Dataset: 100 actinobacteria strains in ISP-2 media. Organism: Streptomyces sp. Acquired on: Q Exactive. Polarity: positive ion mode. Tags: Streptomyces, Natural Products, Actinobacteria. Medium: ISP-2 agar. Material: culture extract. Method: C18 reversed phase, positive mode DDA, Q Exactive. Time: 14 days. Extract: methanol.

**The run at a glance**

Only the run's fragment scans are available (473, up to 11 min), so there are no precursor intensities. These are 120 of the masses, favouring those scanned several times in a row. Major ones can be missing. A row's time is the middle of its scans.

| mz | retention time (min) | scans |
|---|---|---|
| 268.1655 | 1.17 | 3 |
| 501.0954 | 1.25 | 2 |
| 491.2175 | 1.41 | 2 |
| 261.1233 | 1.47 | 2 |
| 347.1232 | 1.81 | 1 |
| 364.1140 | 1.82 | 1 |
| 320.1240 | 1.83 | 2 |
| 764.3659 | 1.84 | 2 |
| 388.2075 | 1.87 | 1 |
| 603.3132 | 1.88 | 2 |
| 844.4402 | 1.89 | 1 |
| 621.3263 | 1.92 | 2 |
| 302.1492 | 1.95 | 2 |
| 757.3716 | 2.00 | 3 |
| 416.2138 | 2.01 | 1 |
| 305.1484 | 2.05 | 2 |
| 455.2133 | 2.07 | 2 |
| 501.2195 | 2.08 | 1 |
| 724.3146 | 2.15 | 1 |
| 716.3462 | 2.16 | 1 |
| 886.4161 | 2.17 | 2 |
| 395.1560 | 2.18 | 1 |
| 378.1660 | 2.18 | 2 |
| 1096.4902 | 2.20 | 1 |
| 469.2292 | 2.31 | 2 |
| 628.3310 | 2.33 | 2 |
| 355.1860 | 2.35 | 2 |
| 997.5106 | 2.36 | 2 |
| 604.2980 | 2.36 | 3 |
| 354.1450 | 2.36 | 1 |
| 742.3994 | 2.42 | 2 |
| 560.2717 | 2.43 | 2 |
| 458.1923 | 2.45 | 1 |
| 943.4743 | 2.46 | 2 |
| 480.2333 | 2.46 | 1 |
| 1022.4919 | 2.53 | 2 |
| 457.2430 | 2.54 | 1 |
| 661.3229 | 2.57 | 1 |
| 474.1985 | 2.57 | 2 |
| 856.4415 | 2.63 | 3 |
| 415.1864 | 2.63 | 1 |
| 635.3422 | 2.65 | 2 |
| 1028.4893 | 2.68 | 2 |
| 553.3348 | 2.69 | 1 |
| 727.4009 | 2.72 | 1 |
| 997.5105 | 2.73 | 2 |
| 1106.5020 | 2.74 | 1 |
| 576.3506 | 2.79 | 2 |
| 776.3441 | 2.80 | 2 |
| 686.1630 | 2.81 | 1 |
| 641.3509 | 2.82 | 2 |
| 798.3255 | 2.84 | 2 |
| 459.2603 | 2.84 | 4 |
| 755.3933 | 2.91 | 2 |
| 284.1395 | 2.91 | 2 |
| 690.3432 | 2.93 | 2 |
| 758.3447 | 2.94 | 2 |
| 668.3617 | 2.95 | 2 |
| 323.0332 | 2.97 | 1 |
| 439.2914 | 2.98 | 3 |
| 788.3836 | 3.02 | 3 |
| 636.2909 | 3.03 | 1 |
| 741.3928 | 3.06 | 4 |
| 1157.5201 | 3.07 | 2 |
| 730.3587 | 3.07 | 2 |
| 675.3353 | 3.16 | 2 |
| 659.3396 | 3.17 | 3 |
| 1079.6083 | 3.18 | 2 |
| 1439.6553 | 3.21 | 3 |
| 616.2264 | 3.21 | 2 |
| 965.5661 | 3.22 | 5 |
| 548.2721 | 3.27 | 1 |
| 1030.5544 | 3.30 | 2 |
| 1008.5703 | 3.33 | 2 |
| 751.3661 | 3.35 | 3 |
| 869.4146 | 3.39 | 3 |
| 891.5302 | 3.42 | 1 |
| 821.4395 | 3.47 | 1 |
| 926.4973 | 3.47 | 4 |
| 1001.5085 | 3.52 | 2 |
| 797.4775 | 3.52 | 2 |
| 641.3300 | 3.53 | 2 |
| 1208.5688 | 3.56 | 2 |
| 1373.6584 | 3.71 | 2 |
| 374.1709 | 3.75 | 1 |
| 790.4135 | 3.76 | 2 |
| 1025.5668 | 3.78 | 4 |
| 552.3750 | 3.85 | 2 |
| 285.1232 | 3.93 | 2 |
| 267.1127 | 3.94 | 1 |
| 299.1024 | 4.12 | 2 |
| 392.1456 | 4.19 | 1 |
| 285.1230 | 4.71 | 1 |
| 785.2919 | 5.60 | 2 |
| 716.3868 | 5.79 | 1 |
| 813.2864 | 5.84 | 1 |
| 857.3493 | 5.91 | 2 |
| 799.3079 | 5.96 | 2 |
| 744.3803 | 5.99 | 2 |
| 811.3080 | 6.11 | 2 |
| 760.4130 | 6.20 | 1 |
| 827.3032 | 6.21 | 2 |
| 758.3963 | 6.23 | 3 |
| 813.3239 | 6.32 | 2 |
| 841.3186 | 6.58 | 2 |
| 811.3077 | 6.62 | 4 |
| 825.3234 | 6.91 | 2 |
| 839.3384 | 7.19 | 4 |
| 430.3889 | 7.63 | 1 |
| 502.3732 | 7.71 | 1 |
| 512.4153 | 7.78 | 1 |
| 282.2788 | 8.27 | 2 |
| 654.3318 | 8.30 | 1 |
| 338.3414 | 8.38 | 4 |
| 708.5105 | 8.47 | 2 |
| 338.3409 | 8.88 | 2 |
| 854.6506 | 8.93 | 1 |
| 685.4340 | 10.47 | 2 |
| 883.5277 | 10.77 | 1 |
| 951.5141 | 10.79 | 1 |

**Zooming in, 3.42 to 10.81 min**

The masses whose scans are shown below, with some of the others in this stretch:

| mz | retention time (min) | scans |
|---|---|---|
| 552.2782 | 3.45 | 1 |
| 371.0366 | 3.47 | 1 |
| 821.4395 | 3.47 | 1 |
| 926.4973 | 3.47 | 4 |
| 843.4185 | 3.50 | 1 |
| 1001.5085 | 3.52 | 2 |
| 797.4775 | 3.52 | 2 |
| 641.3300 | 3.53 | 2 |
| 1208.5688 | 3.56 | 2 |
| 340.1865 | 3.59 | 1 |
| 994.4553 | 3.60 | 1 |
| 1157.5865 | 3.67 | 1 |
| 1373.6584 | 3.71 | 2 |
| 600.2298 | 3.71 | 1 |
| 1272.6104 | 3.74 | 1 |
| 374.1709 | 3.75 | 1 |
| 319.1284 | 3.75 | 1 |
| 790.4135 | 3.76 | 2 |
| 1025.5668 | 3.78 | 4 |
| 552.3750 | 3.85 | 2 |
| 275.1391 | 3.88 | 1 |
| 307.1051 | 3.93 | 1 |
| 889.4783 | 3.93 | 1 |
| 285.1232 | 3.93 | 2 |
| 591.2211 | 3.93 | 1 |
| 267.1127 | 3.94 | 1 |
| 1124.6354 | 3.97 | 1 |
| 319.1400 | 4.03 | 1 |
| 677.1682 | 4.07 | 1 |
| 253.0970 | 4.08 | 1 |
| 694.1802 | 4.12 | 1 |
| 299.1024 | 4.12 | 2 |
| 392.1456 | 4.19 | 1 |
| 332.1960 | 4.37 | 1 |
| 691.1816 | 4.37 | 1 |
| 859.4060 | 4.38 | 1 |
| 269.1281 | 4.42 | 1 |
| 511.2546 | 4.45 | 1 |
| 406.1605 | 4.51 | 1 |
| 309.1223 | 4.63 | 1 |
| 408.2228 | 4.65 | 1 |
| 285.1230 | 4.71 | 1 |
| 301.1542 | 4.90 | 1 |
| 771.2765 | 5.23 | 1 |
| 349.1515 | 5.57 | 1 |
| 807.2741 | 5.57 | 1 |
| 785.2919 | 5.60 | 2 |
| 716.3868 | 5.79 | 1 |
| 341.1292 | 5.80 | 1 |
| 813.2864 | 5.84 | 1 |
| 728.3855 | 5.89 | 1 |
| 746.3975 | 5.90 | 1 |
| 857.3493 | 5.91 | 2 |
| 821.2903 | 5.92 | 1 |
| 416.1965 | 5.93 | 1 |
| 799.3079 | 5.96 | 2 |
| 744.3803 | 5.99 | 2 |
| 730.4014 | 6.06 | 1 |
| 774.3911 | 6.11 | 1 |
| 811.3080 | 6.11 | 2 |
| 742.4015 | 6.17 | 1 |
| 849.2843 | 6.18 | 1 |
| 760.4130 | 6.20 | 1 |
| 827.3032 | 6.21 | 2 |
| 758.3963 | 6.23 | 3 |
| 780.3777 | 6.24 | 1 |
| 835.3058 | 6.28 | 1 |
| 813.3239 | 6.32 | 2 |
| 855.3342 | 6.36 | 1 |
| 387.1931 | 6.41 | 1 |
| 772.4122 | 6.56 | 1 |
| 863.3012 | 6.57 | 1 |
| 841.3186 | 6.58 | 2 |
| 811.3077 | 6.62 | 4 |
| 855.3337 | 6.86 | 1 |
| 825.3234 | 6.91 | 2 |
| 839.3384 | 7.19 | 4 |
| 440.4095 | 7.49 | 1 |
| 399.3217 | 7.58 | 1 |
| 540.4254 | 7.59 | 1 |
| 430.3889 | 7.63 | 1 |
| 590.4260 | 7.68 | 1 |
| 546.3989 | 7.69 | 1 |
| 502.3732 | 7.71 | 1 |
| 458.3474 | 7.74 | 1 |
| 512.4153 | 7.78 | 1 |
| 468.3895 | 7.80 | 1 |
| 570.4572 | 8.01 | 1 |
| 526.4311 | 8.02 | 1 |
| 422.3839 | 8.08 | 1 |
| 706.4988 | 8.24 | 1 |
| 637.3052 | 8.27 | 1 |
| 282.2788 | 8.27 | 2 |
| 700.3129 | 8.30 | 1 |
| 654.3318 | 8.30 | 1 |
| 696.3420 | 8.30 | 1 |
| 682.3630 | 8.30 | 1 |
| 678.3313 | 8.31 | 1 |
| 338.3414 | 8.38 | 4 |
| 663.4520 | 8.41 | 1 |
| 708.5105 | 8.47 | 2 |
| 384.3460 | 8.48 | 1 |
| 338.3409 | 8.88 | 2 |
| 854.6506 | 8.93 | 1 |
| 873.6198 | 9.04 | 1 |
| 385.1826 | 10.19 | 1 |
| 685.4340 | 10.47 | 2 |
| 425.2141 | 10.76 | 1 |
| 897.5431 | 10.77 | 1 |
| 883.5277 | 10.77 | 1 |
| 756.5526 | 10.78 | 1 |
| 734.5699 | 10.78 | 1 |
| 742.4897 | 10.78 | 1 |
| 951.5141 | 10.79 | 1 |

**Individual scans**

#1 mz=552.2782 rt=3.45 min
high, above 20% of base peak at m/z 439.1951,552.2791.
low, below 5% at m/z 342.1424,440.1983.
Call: C27H39N5NaO6+; most likely C27H39N5O6 as [M+Na]+. No structure assigned. Estimated probability 0.98.
Structure candidates for C27H39N5O6 [M+Na]+, most likely first:
  0.48 CCC(C)C(NC(=O)C1CCCN1C(=O)C(Cc1ccccc1)NC(=O)C1CCCN1C(=O)CN)C(=O)O
  0.11 CC(C)CC(NC(=O)C1CCCN1C(=O)C(Cc1ccccc1)NC(=O)C1CCCN1C(=O)CN)C(=O)O
  0.41 not listed

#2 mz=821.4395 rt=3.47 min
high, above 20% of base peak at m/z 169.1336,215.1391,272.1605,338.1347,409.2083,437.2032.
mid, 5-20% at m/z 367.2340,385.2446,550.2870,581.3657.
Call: C38H61N8O12+; most likely C38H60N8O12 as [M+H]+. No structure assigned. Estimated probability 0.93.
Structure candidates for C38H60N8O12 [M+H]+, most likely first:
  0.20 CC(C)CC(NC(=O)C(NC(=O)C1CCCN1C(=O)C(CCC(=O)O)NC(=O)C1CCC(=O)N1)C(C)C)C(=O)NCC(=O)N1CCCC1C(=O)NC(C(=O)O)C(C)C (in silico)
  0.80 not listed

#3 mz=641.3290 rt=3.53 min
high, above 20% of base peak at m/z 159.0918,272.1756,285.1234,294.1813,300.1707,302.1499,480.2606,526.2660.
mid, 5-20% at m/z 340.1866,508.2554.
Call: By mass alone: 159.0918 C10H11N2+.

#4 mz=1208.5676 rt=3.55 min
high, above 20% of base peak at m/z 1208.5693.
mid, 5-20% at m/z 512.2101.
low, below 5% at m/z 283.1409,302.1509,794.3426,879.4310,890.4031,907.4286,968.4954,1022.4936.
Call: Best ion formula, uncertain: C54H86N11O16S2+. This ion alone may not settle the call. Estimated probability 0.61.

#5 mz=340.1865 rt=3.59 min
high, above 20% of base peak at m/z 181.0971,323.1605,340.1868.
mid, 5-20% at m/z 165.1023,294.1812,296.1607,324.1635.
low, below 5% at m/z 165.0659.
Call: Ion formula C16H26N3O5+; adduct and structure open. Estimated probability 0.99.

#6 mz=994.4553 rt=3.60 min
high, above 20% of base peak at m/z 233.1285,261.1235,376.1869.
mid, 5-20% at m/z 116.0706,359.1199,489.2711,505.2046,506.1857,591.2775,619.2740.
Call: Best ion formula, uncertain: C47H64N9O15+. Estimated probability 0.68.

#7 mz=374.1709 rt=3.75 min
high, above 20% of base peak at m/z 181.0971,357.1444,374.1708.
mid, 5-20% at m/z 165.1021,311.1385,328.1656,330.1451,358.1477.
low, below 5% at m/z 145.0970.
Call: Ion formula C19H24N3O5+; adduct and structure open. Estimated probability 0.98.

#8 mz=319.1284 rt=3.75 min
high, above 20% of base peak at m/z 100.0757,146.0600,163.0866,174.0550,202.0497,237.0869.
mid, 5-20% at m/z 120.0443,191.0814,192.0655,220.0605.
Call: C16H19N2O5+; most likely C16H18N2O5 as [M+H]+. No structure assigned. Estimated probability 0.84.
Structure candidates for C16H18N2O5 [M+H]+, most likely first:
  0.11 CCC=CC(=O)NC(CC(=O)c1ccccc1NC=O)C(=O)O (in silico)
  0.89 not listed

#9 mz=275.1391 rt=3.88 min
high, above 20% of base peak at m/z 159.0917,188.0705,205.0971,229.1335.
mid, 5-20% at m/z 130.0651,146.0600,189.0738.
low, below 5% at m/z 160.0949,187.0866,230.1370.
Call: C15H19N2O3+; most likely C15H18N2O3 as [M+H]+. No structure assigned. Estimated probability 0.99.
Structure candidates for C15H18N2O3 [M+H]+, most likely first:
  0.07 3-(1H-indol-3-yl)-2-(2-methylpropanamido)propanoic acid, CC(C)C(=O)NC(Cc1c[nH]c2ccccc12)C(=O)O
  0.05 C4:0 N-Acyl Tryptophan, CCCC(=O)NC(Cc1c[nH]c2ccccc12)C(=O)O (in silico)
  0.88 not listed

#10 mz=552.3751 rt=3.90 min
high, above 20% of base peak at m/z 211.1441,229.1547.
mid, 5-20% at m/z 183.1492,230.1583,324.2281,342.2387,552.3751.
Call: C28H50N5O6+; most likely C28H49N5O6 as [M+H]+. No structure assigned. Estimated probability 0.98.
Structure candidates for C28H49N5O6 [M+H]+, most likely first:
  0.33 CC(C)CC(N)C(=O)N1CCCC1C(=O)NC(CC(C)C)C(=O)N1CCCC1C(=O)NC(CC(C)C)C(=O)O
  0.10 CCC(C)C(N)C(=O)N1CCCC1C(=O)NC(C(=O)N1CCCC1C(=O)NC(C(=O)O)C(C)CC)C(C)CC (in silico)
  0.57 not listed

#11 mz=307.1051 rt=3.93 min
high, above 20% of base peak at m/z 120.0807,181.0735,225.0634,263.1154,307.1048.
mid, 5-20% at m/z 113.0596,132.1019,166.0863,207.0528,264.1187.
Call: C16H16N2NaO3+; most likely C16H16N2O3 as [M+Na]+. No structure assigned. Estimated probability 0.94.
Structure candidates for C16H16N2O3 [M+Na]+, most likely first:
  0.36 CC(C)=CC(=O)NC(=Cc1c[nH]c2ccccc12)C(=O)O
  0.64 not listed

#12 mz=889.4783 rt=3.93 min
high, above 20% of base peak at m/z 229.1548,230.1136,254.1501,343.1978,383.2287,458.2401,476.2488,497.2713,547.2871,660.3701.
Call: Best ion formula, uncertain: C46H63N8O10+. What was isolated is the M+2 isotope of that ion. Estimated probability 0.60.

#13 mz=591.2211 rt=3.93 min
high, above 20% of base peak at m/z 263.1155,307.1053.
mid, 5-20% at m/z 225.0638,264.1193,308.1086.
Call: Comes out with scan 11, and together they fit one molecule, C16H16N2O3, as [M+Na]+ there and [2M+Na]+ here. The ion is then C32H32N4NaO6+.

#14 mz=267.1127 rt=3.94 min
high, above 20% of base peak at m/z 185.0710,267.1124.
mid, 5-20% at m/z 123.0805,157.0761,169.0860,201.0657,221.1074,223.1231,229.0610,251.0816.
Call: Ion formula C16H15N2O2+; adduct and structure open. Estimated probability 1.00.

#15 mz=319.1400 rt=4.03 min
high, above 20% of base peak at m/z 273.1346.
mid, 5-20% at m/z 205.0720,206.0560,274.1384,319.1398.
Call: C15H19N4O4+; most likely C15H18N4O4 as [M+H]+. No structure assigned. Estimated probability 0.97.
Structure candidates for C15H18N4O4 [M+H]+, most likely first:
  0.15 CCC(C)C(NC(=O)c1ccc2nc(C)[nH]c(=O)c2n1)C(=O)O (in silico)
  0.85 not listed

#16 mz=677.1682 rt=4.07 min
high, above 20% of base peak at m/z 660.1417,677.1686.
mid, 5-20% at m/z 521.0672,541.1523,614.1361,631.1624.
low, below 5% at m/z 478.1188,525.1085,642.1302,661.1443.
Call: Neutral losses: NH3 to 660.1417, H2O + NH3 to 642.1302, CH2O2 to 631.1624.

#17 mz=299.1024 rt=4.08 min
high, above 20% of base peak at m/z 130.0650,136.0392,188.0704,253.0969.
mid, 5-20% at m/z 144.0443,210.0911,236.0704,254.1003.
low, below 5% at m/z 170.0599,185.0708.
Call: C16H15N2O4+; most likely C16H14N2O4 as [M+H]+. No structure assigned. Estimated probability 0.99.
Structure candidates for C16H14N2O4 [M+H]+, most likely first:
  0.25 2-(2-furylcarbonylamino)-3-indol-3-ylpropanoic acid, O=C(NC(Cc1c[nH]c2ccccc12)C(=O)O)c1ccco1
  0.75 not listed

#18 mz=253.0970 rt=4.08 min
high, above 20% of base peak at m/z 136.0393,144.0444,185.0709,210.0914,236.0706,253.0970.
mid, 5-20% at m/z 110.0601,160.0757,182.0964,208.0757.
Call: Ion formula C15H13N2O2+; adduct and structure open. Estimated probability 1.00.

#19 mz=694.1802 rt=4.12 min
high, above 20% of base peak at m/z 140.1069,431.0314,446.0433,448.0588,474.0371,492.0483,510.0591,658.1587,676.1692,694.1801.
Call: Neutral losses: H2O to 676.1692, 2 H2O to 658.1587. Candidate ion formulas, none certain: C22H36N3O22+ 0.08.

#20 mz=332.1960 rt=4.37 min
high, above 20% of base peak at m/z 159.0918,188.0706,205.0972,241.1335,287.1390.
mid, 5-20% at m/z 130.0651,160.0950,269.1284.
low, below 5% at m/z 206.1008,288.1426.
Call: Neutral losses: C2H7N to 287.1390, C3H9NO2 to 241.1335. Best ion formula, uncertain: C18H26N3O3+. Estimated probability 0.53.
Structure candidates for C18H22N2O3 [M+NH4]+, most likely first:
  0.10 CC=CCCCC(=O)NC(Cc1c[nH]c2ccccc12)C(=O)O (in silico)
  0.90 not listed

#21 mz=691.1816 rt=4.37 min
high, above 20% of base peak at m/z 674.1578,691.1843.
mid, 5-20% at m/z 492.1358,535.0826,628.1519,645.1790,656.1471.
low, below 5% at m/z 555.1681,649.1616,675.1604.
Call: Neutral losses: NH3 to 674.1578, H2O + NH3 to 656.1471, CH2O2 to 645.1790.

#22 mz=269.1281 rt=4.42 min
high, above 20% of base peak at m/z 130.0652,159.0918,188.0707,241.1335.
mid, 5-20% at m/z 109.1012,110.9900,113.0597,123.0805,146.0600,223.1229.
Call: Best ion formula, uncertain: C16H17N2O2+. Estimated probability 0.84.

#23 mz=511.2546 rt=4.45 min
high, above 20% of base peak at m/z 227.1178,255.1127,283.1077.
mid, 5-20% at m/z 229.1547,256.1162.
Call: C27H35N4O6+; most likely C27H34N4O6 as [M+H]+. No structure assigned. Estimated probability 0.95.

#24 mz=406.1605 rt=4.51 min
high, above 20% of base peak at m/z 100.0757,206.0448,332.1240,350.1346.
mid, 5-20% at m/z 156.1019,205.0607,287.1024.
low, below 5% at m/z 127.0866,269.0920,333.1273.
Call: C19H24N3O7+; most likely C19H23N3O7 as [M+H]+. No structure assigned. Estimated probability 0.82. Class: Carboxylic acids and derivatives.
Structure candidates for C19H23N3O7 [M+H]+, most likely first:
  0.16 CCC(=O)N(O)CCCCC(NC(=O)c1coc(-c2ccccc2O)n1)C(=O)O (in silico)
  0.84 not listed

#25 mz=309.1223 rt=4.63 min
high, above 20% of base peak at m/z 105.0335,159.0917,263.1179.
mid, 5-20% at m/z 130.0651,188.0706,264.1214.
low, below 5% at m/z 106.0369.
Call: [M+H]+ of N-Benzoyl-L-Tryptophan (C18H16N2O3); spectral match. O=C(NC(Cc1c[nH]c2ccccc12)C(=O)O)c1ccccc1

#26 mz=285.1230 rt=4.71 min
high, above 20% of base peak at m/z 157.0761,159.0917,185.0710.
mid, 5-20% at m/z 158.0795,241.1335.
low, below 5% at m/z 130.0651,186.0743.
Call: C16H17N2O3+; most likely C16H16N2O3 as [M+H]+. No structure assigned. Estimated probability 0.87.
Structure candidates for C16H16N2O3 [M+H]+, most likely first:
  0.18 CC(C)=CC(=O)NC(=Cc1c[nH]c2ccccc12)C(=O)O
  0.82 not listed

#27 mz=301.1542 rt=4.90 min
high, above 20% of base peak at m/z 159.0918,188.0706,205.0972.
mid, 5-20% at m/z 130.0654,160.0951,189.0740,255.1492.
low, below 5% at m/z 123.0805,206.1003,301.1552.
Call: C17H21N2O3+; most likely C17H20N2O3 as [M+H]+. No structure assigned. Estimated probability 0.95.

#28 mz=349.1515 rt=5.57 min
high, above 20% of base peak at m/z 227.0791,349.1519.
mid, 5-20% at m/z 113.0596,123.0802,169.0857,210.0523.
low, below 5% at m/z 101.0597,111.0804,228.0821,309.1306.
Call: Best ion formula, uncertain: C19H22N2NaO3+. Estimated probability 0.79.

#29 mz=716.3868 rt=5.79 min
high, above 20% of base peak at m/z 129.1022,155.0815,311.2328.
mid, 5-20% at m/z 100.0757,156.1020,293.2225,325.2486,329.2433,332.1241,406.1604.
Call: Best ion formula, uncertain: C36H54N5O10+. A better scan would help confirm this. Estimated probability 0.52.

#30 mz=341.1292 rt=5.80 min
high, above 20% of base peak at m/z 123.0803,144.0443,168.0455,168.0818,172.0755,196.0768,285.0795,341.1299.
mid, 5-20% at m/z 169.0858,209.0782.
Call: No confident match or formula.

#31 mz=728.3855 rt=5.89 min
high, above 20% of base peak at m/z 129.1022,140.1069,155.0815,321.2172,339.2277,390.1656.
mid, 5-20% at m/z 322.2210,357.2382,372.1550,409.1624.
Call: Best ion formula, uncertain: C37H54N5O10+. This ion alone may not settle the call. Estimated probability 0.80.

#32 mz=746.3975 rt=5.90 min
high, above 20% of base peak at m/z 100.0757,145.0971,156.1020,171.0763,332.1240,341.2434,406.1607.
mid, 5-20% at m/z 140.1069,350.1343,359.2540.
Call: C37H56N5O11+; most likely C37H55N5O11 as [M+H]+. No structure assigned. Estimated probability 0.81. Class: Carboxylic acids and derivatives.
Structure candidates for C37H55N5O11 [M+H]+, most likely first:
  0.14 Amamistatin A, CCCCCCCC(OC(=O)C(CCCCN(O)C=O)NC(=O)c1nc(-c2cc(OC)ccc2O)oc1C)C(C)(C)C(=O)NC1CCCCN(O)C1=O
  0.03 CCCCCCCCCC(OC(=O)C(CCCCN(O)C(C)=O)NC(=O)c1coc(-c2ccccc2O)n1)C(CO)C(=O)NC1CCCCN(O)C1=O (in silico)
  0.03 CCCCCCCCCC(OC(=O)C(CCCCN(O)C(C)=O)NC(=O)c1coc(-c2ccccc2O)n1)C(C)(O)C(=O)NC1CCCCN(O)C1=O (in silico)
  0.80 not listed

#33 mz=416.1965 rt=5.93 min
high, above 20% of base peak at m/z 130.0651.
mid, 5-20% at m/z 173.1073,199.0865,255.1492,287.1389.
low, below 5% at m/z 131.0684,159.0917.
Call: Likely Aszonalenin A, C=CC(C)(C)C12CC3C(O)=Nc4ccccc4C(=O)N3C1N(C(C)=O)c1ccccc12 (C25H25N3O3, [M+H]+). Estimated probability 0.70.
Structure candidates for C25H25N3O3 [M+H]+, most likely first:
  0.70 Aszonalenin A, C=CC(C)(C)C12CC3C(O)=Nc4ccccc4C(=O)N3C1N(C(C)=O)c1ccccc12
  0.30 not listed

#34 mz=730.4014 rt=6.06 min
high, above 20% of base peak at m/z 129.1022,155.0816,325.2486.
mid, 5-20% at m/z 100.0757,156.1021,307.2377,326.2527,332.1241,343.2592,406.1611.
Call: By mass alone: 156.1021 C8H14NO2+, 155.0816 C7H11N2O2+.

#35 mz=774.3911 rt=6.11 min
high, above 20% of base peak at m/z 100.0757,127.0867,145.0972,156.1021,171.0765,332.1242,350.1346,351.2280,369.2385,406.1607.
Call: By mass alone: 171.0765 C7H11N2O3+, 156.1021 C8H14NO2+, 145.0972 C6H13N2O2+, 127.0867 C6H11N2O+, 100.0757 C5H10NO+.

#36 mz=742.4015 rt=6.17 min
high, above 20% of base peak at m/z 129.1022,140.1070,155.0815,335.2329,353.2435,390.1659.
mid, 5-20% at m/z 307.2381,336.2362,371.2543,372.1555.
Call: Best ion formula, uncertain: C38H56N5O10+. This ion alone may not settle the call. Estimated probability 0.77.

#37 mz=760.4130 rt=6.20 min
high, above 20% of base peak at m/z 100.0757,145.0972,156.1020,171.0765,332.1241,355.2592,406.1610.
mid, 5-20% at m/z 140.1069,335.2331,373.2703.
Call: C38H58N5O11+; most likely C38H57N5O11 as [M+H]+. No structure assigned. Estimated probability 0.79.

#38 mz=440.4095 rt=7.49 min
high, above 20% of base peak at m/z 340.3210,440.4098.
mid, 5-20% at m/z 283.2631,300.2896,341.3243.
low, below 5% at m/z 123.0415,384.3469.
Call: C27H54NO3+; most likely C27H53NO3 as [M+H]+. No structure assigned. Estimated probability 0.94. Class: Fatty Acyls.
Structure candidates for C27H53NO3 [M+H]+, most likely first:
  0.21 CCCCCCCCCCCCCCCC(=O)OCCN1C(C)(C)CC(O)CC1(C)C (in silico)
  0.79 not listed

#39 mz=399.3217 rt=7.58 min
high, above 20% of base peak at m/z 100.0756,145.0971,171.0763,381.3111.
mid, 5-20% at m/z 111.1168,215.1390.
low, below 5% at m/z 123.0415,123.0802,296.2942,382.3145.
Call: C22H43N2O4+; most likely C22H42N2O4 as [M+H]+. No structure assigned. Estimated probability 0.91. Class: Carboxylic acids and derivatives.
Structure candidates for C22H42N2O4 [M+H]+, most likely first:
  0.12 CCCCCCCCCCCC(O)C(C)(C)C(=O)NC1CCCCN(O)C1=O (in silico)
  0.88 not listed

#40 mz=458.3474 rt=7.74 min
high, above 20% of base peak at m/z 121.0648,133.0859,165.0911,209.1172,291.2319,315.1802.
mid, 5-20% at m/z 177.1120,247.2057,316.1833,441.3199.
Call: C25H48NO6+; most likely C25H44O6 as [M+NH4]+. No structure assigned. Estimated probability 0.97. Class: Benzene and substituted derivatives.
Structure candidates for C25H44O6 [M+NH4]+, most likely first:
  0.43 CCCCCCC(C)(C)c1ccc(OCCOCCOCCOCCOCCO)cc1
  0.11 CCCCCCCCCc1ccc(OCCOCCOCCOCCOCCO)cc1
  0.04 CCCCCC(C)(CC)c1ccc(OCCOCCOCCOCCOCCO)cc1
  0.04 CCC(C)CCC(CC)c1ccc(OCCOCCOCCOCCOCCO)cc1
  0.38 not listed

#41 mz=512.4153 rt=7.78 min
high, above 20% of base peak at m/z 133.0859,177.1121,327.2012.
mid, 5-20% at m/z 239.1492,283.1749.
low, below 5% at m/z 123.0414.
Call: C26H58NO8+; most likely C26H54O8 as [M+NH4]+. No structure assigned. Estimated probability 0.95.
Structure candidates for C26H54O8 [M+NH4]+, most likely first:
  0.38 Dodecylheptaglycol, CCCCCCCCCCCCOCCOCCOCCOCCOCCOCCOCCO
  0.04 CCCCCCCCCCC(C)OCCOCCOCCOCCOCCOCCOCCO (in silico)
  0.04 CCCCCCCC(CCCC)OCCOCCOCCOCCOCCOCCOCCO
  0.54 not listed

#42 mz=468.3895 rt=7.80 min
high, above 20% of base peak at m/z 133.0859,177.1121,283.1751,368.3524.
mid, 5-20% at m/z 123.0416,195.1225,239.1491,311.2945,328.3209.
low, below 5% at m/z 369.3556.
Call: Ion formula C24H54NO7+; adduct and structure open. Estimated probability 0.96.

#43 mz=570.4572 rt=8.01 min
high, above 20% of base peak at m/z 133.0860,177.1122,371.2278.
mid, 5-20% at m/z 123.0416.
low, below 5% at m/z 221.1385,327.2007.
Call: C29H64NO9+; most likely C29H60O9 as [M+NH4]+. No structure assigned. Estimated probability 0.91.
Structure candidates for C29H60O9 [M+NH4]+, most likely first:
  0.27 CCCCCCCCCCCC(C)OCCOCCOCCOCCOCCOCCOCCOCCO
  0.18 CCCCCCCCCCCCCOCCOCCOCCOCCOCCOCCOCCOCCO
  0.55 not listed

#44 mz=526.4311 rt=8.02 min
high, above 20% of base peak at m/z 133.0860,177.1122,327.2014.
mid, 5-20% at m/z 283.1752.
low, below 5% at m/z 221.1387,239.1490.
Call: C27H60NO8+; most likely C27H56O8 as [M+NH4]+. No structure assigned. Estimated probability 0.98.
Structure candidates for C27H56O8 [M+NH4]+, most likely first:
  0.17 CCCCCCCCCCCCCOCCOCCOCCOCCOCCOCCOCCO
  0.09 CCCCCCCCCCCC(C)OCCOCCOCCOCCOCCOCCOCCO (in silico)
  0.74 not listed

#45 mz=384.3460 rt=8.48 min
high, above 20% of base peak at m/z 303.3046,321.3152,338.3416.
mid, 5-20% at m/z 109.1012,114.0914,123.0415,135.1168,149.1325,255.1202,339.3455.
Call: C23H46NO3+; most likely C23H45NO3 as [M+H]+. No structure assigned. Estimated probability 0.98.

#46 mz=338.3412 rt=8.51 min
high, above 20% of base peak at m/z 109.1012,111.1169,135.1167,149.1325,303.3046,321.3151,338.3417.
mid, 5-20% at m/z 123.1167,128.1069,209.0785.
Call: C22H43NO, [M+H]+: FA 22:1 amide or an isomer (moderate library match). The chain is known only by its carbons and double bonds.

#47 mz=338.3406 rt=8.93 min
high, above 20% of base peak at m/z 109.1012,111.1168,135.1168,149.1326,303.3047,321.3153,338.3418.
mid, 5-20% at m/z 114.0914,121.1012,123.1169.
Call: [M+H]+ of FA 22:1 amide, C22H43NO; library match, given at the level the spectrum supports.

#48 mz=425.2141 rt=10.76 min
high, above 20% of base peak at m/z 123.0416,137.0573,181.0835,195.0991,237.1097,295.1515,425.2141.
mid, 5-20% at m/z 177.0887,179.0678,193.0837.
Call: C20H34NaO8+; most likely C20H34O8 as [M+Na]+. No structure assigned. Estimated probability 0.91.

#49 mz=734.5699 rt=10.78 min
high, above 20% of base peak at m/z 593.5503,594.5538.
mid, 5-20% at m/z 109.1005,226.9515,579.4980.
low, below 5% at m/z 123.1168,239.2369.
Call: Fragments are those of a phosphatidylethanolamine. Mass fits PE 35:0, C40H80NO8P, as [M+H]+. Only the total of carbons and double bonds is known.

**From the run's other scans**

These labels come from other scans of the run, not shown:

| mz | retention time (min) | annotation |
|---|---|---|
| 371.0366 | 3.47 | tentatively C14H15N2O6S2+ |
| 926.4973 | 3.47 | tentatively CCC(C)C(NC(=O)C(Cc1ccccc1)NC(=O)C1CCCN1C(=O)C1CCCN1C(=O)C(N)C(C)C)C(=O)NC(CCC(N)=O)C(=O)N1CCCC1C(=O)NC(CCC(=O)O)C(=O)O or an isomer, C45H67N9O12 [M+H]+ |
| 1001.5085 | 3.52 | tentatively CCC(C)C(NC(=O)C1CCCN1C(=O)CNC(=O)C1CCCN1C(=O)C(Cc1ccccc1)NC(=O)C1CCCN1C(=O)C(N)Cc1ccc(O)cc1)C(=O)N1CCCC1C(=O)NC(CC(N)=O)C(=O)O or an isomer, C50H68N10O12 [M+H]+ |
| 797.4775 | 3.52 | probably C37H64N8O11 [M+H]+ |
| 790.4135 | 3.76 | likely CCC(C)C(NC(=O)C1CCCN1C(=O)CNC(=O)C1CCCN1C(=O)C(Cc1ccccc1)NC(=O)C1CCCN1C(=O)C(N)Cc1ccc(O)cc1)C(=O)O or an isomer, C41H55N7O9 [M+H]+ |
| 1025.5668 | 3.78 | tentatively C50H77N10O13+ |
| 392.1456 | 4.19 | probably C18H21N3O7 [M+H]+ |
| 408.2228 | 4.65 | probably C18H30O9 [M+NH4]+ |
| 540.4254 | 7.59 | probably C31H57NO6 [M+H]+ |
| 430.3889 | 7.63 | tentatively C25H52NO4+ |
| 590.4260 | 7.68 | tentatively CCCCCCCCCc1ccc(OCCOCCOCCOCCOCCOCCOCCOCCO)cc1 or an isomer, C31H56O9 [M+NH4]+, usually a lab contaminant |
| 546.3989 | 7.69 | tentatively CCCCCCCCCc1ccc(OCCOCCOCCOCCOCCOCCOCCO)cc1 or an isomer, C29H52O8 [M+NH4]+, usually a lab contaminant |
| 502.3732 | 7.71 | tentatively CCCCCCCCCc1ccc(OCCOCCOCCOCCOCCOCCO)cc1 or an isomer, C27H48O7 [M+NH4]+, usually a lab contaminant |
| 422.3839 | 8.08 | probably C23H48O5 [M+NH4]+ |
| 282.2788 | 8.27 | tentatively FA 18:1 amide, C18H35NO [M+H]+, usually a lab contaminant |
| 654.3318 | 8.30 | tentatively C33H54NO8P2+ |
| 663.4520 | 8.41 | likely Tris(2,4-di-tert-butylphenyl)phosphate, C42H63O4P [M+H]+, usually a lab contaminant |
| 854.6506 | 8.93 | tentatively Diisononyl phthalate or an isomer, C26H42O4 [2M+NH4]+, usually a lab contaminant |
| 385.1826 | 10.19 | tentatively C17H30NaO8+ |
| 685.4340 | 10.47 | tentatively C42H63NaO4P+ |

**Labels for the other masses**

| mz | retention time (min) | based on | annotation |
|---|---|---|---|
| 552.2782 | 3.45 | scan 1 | probably C27H39N5O6 [M+Na]+ |
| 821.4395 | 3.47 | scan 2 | probably C38H60N8O12 [M+H]+ |
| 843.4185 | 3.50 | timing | probably [M+Na]+ of the molecule that gives 821.4395 (C38H60N8O12) |
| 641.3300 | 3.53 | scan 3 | unassigned |
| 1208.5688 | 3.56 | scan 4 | tentatively C54H86N11O16S2+ |
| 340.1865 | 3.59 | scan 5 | C16H26N3O5+ |
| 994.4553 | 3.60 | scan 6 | tentatively C47H64N9O15+ |
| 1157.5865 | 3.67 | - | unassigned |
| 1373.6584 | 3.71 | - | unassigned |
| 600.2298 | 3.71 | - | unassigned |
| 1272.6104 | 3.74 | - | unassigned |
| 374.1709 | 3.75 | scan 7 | C19H24N3O5+ |
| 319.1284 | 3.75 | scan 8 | probably C16H18N2O5 [M+H]+ |
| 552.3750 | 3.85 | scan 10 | probably C28H49N5O6 [M+H]+ |
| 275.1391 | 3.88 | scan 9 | probably C15H18N2O3 [M+H]+ |
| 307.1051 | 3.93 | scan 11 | probably C16H16N2O3 [M+Na]+ |
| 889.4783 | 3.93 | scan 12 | perhaps an isotope peak of C46H63N8O10+ |
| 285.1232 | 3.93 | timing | probably [M+H]+ of the molecule that gives 307.1051 (C16H16N2O3) |
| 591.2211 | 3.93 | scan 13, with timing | probably [2M+Na]+ of the molecule that gives 307.1051 (C16H16N2O3) |
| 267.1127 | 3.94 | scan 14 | C16H15N2O2+ |
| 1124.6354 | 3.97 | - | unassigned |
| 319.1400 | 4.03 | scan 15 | probably C15H18N4O4 [M+H]+ |
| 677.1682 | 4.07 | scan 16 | unassigned |
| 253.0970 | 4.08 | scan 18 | C15H13N2O2+ |
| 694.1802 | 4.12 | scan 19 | unassigned |
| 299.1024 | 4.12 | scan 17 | probably C16H14N2O4 [M+H]+ |
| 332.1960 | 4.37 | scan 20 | tentatively C18H26N3O3+ |
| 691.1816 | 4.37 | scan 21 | unassigned |
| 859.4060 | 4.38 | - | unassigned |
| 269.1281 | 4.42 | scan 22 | tentatively C16H17N2O2+ |
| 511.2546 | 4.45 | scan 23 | probably C27H34N4O6 [M+H]+ |
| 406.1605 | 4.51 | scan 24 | probably C19H23N3O7 [M+H]+ |
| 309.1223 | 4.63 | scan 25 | putatively N-Benzoyl-L-Tryptophan, C18H16N2O3 [M+H]+ |
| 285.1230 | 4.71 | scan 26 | probably C16H16N2O3 [M+H]+ |
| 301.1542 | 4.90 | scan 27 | probably C17H20N2O3 [M+H]+ |
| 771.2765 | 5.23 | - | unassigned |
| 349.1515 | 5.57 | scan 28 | tentatively C19H22N2NaO3+ |
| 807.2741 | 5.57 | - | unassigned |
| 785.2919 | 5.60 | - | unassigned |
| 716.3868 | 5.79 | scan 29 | tentatively C36H54N5O10+ |
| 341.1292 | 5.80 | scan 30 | unassigned |
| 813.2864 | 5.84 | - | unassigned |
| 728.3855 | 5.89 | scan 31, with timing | probably [M+H-H2O]+ of the molecule that gives 746.3975 (C37H55N5O11) |
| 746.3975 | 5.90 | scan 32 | probably C37H55N5O11 [M+H]+ |
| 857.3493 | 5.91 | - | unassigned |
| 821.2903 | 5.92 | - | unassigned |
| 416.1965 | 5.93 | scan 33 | likely Aszonalenin A, C25H25N3O3 [M+H]+ |
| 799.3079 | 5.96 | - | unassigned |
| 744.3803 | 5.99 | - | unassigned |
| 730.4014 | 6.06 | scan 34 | unassigned |
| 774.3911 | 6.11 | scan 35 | unassigned |
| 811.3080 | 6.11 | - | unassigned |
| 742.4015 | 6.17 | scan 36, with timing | probably [M+H-H2O]+ of the molecule that gives 760.4130 (C38H57N5O11) |
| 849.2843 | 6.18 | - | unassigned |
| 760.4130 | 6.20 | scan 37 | probably C38H57N5O11 [M+H]+ |
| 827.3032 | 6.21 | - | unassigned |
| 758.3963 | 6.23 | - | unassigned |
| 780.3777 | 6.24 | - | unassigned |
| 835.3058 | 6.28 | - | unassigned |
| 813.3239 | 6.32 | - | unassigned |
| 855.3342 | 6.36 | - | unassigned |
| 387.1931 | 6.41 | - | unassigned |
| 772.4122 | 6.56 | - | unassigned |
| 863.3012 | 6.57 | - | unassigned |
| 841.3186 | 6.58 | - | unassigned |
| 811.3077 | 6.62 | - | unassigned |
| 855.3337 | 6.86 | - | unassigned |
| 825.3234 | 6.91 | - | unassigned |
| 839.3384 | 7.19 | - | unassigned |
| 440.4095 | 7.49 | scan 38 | probably C27H53NO3 [M+H]+ |
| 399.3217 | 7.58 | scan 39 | probably C22H42N2O4 [M+H]+ |
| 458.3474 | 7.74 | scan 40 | probably C25H44O6 [M+NH4]+, in a PEG-type series, so probably a contaminant |
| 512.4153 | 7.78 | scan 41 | probably C26H54O8 [M+NH4]+ |
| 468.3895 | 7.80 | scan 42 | C24H54NO7+ |
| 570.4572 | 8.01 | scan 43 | probably C29H60O9 [M+NH4]+ |
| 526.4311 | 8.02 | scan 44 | probably C27H56O8 [M+NH4]+ |
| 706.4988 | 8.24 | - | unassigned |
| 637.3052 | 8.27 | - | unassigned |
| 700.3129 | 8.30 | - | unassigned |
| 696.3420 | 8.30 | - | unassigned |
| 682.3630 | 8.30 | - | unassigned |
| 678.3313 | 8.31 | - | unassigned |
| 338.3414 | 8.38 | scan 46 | tentatively FA 22:1 amide or an isomer, C22H43NO [M+H]+, usually a lab contaminant |
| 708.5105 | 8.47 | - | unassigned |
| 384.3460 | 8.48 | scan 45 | probably C23H45NO3 [M+H]+ |
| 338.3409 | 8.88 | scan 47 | putatively FA 22:1 amide, C22H43NO [M+H]+, usually a lab contaminant |
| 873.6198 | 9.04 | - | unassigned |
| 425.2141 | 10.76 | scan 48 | probably C20H34O8 [M+Na]+ |
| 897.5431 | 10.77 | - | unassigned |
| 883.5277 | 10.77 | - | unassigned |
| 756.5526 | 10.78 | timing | probably [M+Na]+ of the molecule that gives 734.5699 (PE 35:0) |
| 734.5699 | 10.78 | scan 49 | PE 35:0, C40H80NO8P [M+H]+ |
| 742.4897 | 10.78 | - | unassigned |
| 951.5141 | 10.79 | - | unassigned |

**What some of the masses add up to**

- At 3.47 min, 2 masses probably come from one molecule, C38H60N8O12: 821.4395 [M+H]+ and 843.4185 [M+Na]+.
- At 3.93 min, 3 masses probably come from one molecule, C16H16N2O3: 307.1051 [M+Na]+, 285.1232 [M+H]+ and 591.2211 [2M+Na]+.
- At 5.90 min, 2 masses probably come from one molecule, C37H55N5O11: 746.3975 [M+H]+ and 728.3855 [M+H-H2O]+.
- At 6.20 min, 2 masses probably come from one molecule, C38H57N5O11: 760.4130 [M+H]+ and 742.4015 [M+H-H2O]+.
- At 10.78 min, 2 masses probably come from one molecule, PE 35:0 (C40H80NO8P): 734.5699 [M+H]+ and 756.5526 [M+Na]+.